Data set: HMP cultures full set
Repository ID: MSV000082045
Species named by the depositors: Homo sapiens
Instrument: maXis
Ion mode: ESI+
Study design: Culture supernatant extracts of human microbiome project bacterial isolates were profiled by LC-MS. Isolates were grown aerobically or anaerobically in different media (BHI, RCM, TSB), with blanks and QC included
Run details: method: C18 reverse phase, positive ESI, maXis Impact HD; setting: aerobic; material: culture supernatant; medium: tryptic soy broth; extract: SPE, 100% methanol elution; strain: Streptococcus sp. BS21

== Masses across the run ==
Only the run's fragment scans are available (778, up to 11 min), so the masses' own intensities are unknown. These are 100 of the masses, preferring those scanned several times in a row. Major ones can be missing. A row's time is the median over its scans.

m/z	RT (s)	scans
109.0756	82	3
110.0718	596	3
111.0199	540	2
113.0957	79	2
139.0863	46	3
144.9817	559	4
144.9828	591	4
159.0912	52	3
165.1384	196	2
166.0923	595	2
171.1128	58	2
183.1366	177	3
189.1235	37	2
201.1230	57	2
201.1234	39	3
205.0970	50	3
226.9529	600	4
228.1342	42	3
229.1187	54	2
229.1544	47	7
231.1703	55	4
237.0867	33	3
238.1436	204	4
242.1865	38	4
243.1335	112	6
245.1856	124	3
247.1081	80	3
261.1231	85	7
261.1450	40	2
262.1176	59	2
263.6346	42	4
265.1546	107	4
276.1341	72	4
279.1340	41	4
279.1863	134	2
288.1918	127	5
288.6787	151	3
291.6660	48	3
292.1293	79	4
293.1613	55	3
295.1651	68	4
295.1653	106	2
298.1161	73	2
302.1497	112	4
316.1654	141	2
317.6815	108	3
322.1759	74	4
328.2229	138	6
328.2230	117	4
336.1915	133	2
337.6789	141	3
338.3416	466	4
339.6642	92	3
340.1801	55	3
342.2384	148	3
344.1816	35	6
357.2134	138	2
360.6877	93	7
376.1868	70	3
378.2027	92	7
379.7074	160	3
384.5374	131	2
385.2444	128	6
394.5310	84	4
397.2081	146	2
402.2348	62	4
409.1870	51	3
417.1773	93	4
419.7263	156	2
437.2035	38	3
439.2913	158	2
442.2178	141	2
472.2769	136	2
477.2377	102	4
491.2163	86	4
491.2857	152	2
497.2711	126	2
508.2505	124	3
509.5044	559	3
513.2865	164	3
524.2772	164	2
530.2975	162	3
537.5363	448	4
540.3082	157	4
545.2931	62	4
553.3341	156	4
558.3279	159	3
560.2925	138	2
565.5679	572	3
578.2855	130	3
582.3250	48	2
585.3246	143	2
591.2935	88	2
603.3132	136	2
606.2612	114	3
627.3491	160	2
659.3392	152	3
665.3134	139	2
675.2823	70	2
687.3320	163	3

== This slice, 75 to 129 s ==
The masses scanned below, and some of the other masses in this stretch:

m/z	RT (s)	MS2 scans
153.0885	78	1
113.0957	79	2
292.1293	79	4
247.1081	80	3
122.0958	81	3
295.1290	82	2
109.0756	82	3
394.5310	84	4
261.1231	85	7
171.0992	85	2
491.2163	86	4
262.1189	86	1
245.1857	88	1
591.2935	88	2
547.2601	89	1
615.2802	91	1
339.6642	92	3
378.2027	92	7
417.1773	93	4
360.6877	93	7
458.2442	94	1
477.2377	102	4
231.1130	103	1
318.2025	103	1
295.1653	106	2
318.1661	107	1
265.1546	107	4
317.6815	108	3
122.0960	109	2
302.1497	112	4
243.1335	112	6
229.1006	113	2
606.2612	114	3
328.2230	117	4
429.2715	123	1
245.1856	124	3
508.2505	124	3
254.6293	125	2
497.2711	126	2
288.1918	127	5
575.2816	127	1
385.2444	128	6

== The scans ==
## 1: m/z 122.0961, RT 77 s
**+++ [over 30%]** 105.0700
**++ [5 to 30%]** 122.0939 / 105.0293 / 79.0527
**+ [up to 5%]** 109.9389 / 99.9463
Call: Composition C8H12N+; not identified further. Likely class: Benzene and substituted derivatives.
Assigned peaks:
  105.0700 = C8H9+ loss of NH3

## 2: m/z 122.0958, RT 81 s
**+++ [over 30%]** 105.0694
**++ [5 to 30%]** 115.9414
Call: Composition C8H12N+; not identified further.
Assigned peaks:
  105.0694 = C8H9+ loss of NH3

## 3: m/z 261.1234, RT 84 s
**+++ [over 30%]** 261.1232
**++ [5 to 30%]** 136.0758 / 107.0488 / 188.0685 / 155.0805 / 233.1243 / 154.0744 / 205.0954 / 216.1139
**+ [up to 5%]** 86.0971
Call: cyclo(tyrosyl-prolyl), O=C1NC(Cc2ccc(O)cc2)C(=O)N2CCCC12 or a close isomer (C14H16N2O3, [M+H]+).
Assigned peaks:
  261.1232 = C14H17N2O3+ (precursor)
  205.0954 = C11H13N2O2+ loss of C3H4O
  155.0805 = C7H11N2O2+
  154.0744 = C7H10N2O2+•
  136.0758 = C8H10NO+
  107.0488 = C7H7O+
  86.0971 = C5H12N+

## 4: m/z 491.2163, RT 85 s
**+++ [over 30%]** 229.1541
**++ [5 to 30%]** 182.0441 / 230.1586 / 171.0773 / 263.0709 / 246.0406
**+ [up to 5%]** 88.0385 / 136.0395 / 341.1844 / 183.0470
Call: Ion C20H35N4O8S+, likely [M+H]+ of C20H34N4O8S; structure open.
Assigned peaks:
  341.1844 = C12H29N4O5S+
  229.1541 = C11H21N2O3+
  182.0441 = C8H8NO4+
  171.0773 = C10H9N3+•
  136.0395 = C7H6NO2+
  88.0385 = C3H6NO2+

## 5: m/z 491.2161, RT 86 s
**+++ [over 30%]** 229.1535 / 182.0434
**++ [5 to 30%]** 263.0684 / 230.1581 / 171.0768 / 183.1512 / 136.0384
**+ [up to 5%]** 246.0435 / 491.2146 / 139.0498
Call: Composition C20H35N4O8S+; not identified further.
Assigned peaks:
  491.2146 = C20H35N4O8S+ (precursor)
  246.0435 = C9H12NO5S+
  229.1535 = C11H21N2O3+
  182.0434 = C8H8NO4+
  171.0768 = C7H11N2O3+
  136.0384 = C7H6NO2+

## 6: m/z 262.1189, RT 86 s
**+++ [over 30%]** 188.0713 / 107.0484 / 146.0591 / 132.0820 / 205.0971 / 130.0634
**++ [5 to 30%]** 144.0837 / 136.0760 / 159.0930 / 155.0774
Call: Composition C13H16N3O3+; not identified further. Possibly formed in the source.
Assigned peaks:
  205.0971 = C11H13N2O2+ loss of C2H3NO
  188.0713 = C11H10NO2+ loss of C2H6N2O
  146.0591 = C9H8NO+
  136.0760 = C8H10NO+
  107.0484 = C7H7O+

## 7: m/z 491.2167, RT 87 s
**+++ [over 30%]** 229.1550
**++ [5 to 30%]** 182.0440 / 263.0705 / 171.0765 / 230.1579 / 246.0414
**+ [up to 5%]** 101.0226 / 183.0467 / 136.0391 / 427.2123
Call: Ion C20H35N4O8S+, likely [M+H]+ of C20H34N4O8S; structure open.
Assigned peaks:
  246.0414 = C9H12NO5S+
  229.1550 = C11H21N2O3+
  182.0440 = C8H8NO4+
  171.0765 = C7H11N2O3+
  136.0391 = C7H6NO2+
  101.0226 = C4H5O3+

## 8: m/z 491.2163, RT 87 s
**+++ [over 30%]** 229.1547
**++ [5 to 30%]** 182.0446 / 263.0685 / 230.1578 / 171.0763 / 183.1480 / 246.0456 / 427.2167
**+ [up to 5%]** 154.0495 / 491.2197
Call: Ion C20H35N4O8S+, likely [M+H]+ of C20H34N4O8S; structure open.
Assigned peaks:
  491.2197 = C20H35N4O8S+ (precursor)
  427.2167 = C19H31N4O7+ loss of CH4OS
  229.1547 = C11H21N2O3+
  183.1480 = C10H19N2O+
  182.0446 = C8H8NO4+
  171.0763 = C7H11N2O3+

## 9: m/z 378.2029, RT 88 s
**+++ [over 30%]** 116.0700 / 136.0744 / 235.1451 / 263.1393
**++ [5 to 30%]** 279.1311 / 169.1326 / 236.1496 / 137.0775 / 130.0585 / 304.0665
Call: Ion C19H28N3O5+, likely [M+H]+ of C19H27N3O5; structure open. Likely class: Carboxylic acids and derivatives.
Assigned peaks:
  279.1311 = C14H19N2O4+ loss of C5H9NO
  263.1393 = C14H19N2O3+
  235.1451 = C13H19N2O2+
  169.1326 = C9H17N2O+
  136.0744 = C8H10NO+
  116.0700 = C5H10NO2+
Ranked candidates for C19H27N3O5 [M+H]+:
  Tyr-Val-Pro, CC(C)C(NC(=O)C(N)Cc1ccc(O)cc1)C(=O)N1CCCC1C(=O)O (14%)
  Val-Tyr-Pro, CC(C)C(N)C(=O)NC(Cc1ccc(O)cc1)C(=O)N1CCCC1C(=O)O (7%)
  not listed (79%)

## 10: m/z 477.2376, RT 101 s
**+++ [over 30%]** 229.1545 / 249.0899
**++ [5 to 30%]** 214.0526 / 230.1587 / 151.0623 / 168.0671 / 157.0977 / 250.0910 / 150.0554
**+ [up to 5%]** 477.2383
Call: Composition C20H37N4O7S+; not identified further. Likely class: Polypeptides.
Assigned peaks:
  477.2383 = C20H37N4O7S+ (precursor)
  229.1545 = C11H21N2O3+
  214.0526 = C9H12NO3S+
  157.0977 = C7H13N2O2+
  151.0623 = C8H9NO2+•
  150.0554 = C8H8NO2+

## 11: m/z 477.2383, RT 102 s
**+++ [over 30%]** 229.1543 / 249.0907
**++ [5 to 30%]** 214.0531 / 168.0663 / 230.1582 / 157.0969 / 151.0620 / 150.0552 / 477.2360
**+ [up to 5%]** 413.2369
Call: Ion C20H37N4O7S+, likely [M+H]+ of C20H36N4O7S; structure open.
Assigned peaks:
  477.2360 = C20H37N4O7S+ (precursor)
  413.2369 = C19H33N4O6+ loss of CH4OS
  229.1543 = C11H21N2O3+
  214.0531 = C9H12NO3S+
  168.0663 = C8H10NO3+
  157.0969 = C7H13N2O2+
  150.0552 = C8H8NO2+
Ranked candidates for C20H36N4O7S [M+H]+:
  CCC(C)C(NC(=O)C1CCCN1C(=O)C(CCS(C)=O)NC(=O)C(N)C(C)O)C(=O)O (in silico) (8%)
  CC(C)CC(NC(=O)C1CCCN1C(=O)C(CCS(C)=O)NC(=O)C(N)C(C)O)C(=O)O (in silico) (3%)
  not listed (89%)

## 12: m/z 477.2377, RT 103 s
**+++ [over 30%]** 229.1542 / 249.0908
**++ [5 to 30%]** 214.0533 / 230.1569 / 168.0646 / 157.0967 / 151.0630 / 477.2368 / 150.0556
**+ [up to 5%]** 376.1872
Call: Composition C20H37N4O7S+; not identified further. Likely class: Polypeptides.
Assigned peaks:
  477.2368 = C20H37N4O7S+ (precursor)
  229.1542 = C11H21N2O3+
  214.0533 = C9H12NO3S+
  168.0646 = C8H10NO3+
  157.0967 = C7H13N2O2+
  150.0556 = C8H8NO2+

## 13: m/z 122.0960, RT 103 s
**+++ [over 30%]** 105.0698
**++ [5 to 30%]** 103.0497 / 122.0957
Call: Composition C8H12N+; not identified further. Likely class: Benzene and substituted derivatives.
Assigned peaks:
  122.0957 = C8H12N+ (precursor)
  105.0698 = C8H9+ loss of NH3

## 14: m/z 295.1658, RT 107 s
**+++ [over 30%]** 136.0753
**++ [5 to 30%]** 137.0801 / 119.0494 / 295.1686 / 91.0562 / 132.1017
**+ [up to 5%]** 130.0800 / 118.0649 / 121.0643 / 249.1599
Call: Tentative: H-Tyr-Leu-OH (C15H22N2O4, [M+H]+), CC(C)CC(NC(=O)C(N)Cc1ccc(O)cc1)C(=O)O, or a close isomer. Alternative with the same formula: H-Tyr-Ile-OH (CCC(C)C(NC(=O)C(N)Cc1ccc(O)cc1)C(=O)O).
Assigned peaks:
  249.1599 = C14H21N2O2+ loss of CH2O2
  136.0753 = C8H10NO+
  132.1017 = C6H14NO2+
  121.0643 = C8H9O+
  119.0494 = C8H7O+

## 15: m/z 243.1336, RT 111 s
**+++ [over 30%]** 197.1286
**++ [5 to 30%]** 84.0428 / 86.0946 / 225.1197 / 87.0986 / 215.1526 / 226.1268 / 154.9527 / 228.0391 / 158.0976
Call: Ion C11H19N2O4+, likely [M+H]+ of C11H18N2O4; structure open.
Assigned peaks:
  197.1286 = C10H17N2O2+ loss of CH2O2
Ranked candidates for C11H18N2O4 [M+H]+:
  Pyroglutamylleucine, CC(C)CC(NC(=O)C1CCC(=O)N1)C(=O)O (38%)
  PyroglutamylIsoleucine, CCC(C)C(NC(=O)C1CCC(=O)N1)C(=O)O (13%)
  not listed (49%)

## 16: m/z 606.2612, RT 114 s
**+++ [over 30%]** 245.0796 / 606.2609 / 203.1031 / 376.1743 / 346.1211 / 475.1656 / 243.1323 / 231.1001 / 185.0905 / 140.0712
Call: Ion C24H40N5O13+, likely [M+H]+ of C24H39N5O13; structure open.
Assigned peaks:
  606.2609 = C24H40N5O13+ (precursor)
  475.1656 = C18H27N4O11+
  376.1743 = C20H26NO6+
  243.1323 = C11H19N2O4+
  231.1001 = C14H15O3+
  203.1031 = C8H15N2O4+
  140.0712 = C7H10NO2+

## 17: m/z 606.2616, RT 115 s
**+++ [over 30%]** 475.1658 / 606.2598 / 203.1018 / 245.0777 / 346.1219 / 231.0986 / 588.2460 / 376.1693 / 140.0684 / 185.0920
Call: Ion C24H40N5O13+, likely [M+H]+ of C24H39N5O13; structure open.
Assigned peaks:
  606.2598 = C24H40N5O13+ (precursor)
  588.2460 = C24H38N5O12+ loss of H2O
  475.1658 = C18H27N4O11+
  376.1693 = C15H26N3O8+
  245.0777 = C9H13N2O6+
  231.0986 = C9H15N2O5+
  203.1018 = C8H15N2O4+
  185.0920 = C8H13N2O3+
  140.0684 = C5H8N4O+•

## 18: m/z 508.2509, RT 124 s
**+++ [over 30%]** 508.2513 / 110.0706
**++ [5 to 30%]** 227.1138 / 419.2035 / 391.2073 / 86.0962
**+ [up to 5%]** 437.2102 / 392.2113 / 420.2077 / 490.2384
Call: Ion C22H34N7O7+, likely [M+H]+ of C22H33N7O7; structure open.
Assigned peaks:
  508.2513 = C22H34N7O7+ (precursor)
  490.2384 = C22H32N7O6+ loss of H2O
  437.2102 = C19H29N6O6+ loss of C3H5NO
  419.2035 = C19H27N6O5+ loss of C3H7NO2
  391.2073 = C18H27N6O4+
  227.1138 = C9H15N4O3+
  110.0706 = C5H8N3+
  86.0962 = C5H12N+
Ranked candidates for C22H33N7O7 [M+H]+:
  CCC(C)C(NC(=O)CNC(=O)C1CCC(=O)N1)C(=O)NC(Cc1cnc[nH]1)C(=O)NC(C)C(=O)O (in silico) (21%)
  not listed (79%)

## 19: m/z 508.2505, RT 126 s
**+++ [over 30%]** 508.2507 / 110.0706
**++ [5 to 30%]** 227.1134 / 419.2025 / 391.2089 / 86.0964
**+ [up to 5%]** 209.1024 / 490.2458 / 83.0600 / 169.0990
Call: Ion C22H34N7O7+, likely [M+H]+ of C22H33N7O7; structure open.
Assigned peaks:
  508.2507 = C22H34N7O7+ (precursor)
  419.2025 = C19H27N6O5+ loss of C3H7NO2
  391.2089 = C18H27N6O4+
  110.0706 = C5H8N3+
  86.0964 = C5H12N+
  83.0600 = C4H7N2+
Ranked candidates for C22H33N7O7 [M+H]+:
  CCC(C)C(NC(=O)CNC(=O)C1CCC(=O)N1)C(=O)NC(Cc1cnc[nH]1)C(=O)NC(C)C(=O)O (in silico) (21%)
  not listed (79%)

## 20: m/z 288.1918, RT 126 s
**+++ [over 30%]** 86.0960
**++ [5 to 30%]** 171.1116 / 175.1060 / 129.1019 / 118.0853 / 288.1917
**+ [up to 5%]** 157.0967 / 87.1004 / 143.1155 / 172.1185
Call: Ion C13H26N3O4+, likely [M+H]+ of C13H25N3O4; structure open.
Assigned peaks:
  288.1917 = C13H26N3O4+ (precursor)
  175.1060 = C7H15N2O3+
  171.1116 = C8H15N2O2+
  157.0967 = C7H13N2O2+
  129.1019 = C6H13N2O+
  118.0853 = C5H12NO2+
  86.0960 = C5H12N+
Ranked candidates for C13H25N3O4 [M+H]+:
  Gly-Val-Leu, CC(C)CC(NC(=O)C(NC(=O)CN)C(C)C)C(=O)O (10%)
  Gly-Leu-Val, CC(C)CC(NC(=O)CN)C(=O)NC(C(=O)O)C(C)C (8%)
  Leu-Gly-Val, CC(C)CC(N)C(=O)NCC(=O)NC(C(=O)O)C(C)C (7%)
  Gly-Ile-Val, CCC(C)C(NC(=O)CN)C(=O)NC(C(=O)O)C(C)C (6%)
  Gly-Val-Ile, CCC(C)C(NC(=O)C(NC(=O)CN)C(C)C)C(=O)O (5%)
  not listed (64%)

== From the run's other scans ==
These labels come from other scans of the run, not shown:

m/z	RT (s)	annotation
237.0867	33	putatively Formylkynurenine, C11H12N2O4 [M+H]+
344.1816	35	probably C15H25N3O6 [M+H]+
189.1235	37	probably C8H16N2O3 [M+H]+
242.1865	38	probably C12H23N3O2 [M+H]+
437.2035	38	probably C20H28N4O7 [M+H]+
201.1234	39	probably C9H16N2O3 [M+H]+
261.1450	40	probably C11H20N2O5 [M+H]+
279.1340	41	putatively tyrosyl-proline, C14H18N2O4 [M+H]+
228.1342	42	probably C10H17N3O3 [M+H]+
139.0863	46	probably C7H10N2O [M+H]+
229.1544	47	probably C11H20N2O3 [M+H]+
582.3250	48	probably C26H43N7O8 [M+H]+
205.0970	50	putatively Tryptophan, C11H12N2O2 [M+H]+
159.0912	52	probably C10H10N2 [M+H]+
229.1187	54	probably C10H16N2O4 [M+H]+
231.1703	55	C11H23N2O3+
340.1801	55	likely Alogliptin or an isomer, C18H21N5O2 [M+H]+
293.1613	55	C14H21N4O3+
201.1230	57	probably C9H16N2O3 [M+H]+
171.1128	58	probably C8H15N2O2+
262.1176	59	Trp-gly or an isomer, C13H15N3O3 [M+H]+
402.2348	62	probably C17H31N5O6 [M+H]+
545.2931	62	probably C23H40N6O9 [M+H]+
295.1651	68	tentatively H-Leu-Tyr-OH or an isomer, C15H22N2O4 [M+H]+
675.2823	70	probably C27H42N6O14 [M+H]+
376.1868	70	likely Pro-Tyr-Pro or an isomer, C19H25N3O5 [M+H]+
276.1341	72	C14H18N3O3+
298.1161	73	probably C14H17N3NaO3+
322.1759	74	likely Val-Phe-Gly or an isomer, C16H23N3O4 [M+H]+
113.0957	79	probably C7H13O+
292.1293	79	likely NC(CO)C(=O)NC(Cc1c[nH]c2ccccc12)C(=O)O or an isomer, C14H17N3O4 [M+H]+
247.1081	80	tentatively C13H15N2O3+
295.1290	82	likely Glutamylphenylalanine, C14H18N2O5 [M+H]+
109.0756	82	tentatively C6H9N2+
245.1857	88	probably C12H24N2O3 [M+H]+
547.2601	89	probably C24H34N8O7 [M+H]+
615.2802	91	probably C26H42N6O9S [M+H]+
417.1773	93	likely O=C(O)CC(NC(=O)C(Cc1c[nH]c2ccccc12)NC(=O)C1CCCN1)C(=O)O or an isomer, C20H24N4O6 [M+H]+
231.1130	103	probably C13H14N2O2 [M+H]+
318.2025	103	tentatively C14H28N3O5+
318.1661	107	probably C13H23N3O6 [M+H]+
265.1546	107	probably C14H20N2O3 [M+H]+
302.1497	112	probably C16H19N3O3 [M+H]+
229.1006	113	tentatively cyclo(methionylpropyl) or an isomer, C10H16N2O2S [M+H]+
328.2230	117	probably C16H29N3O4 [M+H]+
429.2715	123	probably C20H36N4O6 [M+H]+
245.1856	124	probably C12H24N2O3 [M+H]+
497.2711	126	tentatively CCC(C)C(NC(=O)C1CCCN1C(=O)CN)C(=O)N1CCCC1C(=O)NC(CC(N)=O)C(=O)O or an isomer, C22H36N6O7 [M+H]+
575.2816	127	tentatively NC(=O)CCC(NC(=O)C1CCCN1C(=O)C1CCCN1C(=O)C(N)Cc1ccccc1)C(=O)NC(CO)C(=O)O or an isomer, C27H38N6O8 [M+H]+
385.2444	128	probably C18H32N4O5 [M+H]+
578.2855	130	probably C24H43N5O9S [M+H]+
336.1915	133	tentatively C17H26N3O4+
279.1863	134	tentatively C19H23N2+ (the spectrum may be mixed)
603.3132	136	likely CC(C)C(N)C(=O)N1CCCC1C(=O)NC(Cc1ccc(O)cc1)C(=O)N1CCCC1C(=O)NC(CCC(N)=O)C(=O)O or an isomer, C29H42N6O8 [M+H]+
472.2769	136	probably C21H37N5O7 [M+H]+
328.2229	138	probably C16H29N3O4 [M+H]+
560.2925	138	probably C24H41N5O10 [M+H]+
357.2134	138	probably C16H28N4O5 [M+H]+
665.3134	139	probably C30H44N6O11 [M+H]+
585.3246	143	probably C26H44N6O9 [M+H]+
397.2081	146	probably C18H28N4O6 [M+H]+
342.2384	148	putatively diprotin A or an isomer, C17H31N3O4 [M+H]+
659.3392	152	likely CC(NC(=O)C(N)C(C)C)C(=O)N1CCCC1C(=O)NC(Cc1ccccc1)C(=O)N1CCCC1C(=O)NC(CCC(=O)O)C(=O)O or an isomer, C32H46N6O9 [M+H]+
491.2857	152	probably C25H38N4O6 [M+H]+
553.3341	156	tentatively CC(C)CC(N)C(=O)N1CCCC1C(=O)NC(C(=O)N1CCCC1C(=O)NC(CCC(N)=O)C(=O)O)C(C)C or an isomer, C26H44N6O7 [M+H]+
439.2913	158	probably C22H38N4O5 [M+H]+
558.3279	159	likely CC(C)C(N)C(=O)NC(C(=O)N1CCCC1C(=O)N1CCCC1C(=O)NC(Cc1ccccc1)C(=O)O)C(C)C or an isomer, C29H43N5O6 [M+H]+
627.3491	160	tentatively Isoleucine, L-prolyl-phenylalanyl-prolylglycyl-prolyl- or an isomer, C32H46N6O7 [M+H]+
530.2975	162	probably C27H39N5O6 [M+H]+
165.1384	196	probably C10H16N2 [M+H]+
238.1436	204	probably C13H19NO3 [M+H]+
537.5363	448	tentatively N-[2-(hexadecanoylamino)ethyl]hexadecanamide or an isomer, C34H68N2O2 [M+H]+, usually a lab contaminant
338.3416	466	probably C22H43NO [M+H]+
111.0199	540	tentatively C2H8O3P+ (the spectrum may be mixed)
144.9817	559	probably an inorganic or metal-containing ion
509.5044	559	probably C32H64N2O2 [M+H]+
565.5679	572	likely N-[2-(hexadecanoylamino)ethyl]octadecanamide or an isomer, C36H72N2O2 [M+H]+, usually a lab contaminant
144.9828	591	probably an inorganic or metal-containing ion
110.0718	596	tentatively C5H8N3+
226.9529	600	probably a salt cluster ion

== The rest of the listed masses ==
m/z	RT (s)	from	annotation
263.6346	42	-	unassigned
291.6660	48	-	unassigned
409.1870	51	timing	probably [2M+H]+ of the molecule that gives 205.0970 (putatively Tryptophan)
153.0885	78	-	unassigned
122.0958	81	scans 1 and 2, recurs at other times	C8H12N+ (perhaps background, or a peak's tail)
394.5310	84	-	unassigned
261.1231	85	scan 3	cyclo(tyrosyl-prolyl) or an isomer, C14H16N2O3 [M+H]+
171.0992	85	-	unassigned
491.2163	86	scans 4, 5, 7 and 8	probably C20H34N4O8S [M+H]+
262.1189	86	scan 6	C13H16N3O3+
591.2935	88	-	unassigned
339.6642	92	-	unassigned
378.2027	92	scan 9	probably C19H27N3O5 [M+H]+
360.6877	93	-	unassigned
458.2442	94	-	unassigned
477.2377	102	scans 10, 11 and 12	probably C20H36N4O7S [M+H]+
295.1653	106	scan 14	tentatively H-Tyr-Leu-OH or an isomer, C15H22N2O4 [M+H]+
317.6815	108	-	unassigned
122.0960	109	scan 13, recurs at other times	C8H12N+ (perhaps background, or a peak's tail)
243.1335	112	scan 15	probably C11H18N2O4 [M+H]+
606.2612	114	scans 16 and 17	probably C24H39N5O13 [M+H]+
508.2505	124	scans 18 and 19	probably C22H33N7O7 [M+H]+
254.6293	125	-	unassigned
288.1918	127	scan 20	probably C13H25N3O4 [M+H]+
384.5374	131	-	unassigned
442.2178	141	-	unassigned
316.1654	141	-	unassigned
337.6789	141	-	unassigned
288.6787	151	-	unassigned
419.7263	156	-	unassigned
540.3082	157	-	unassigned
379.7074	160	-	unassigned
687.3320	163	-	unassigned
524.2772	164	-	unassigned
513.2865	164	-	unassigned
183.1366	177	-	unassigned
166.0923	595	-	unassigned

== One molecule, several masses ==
- At 50 s, 2 masses probably come from one molecule, putatively Tryptophan (C11H12N2O2): 205.0970 [M+H]+ and 409.1870 [2M+H]+.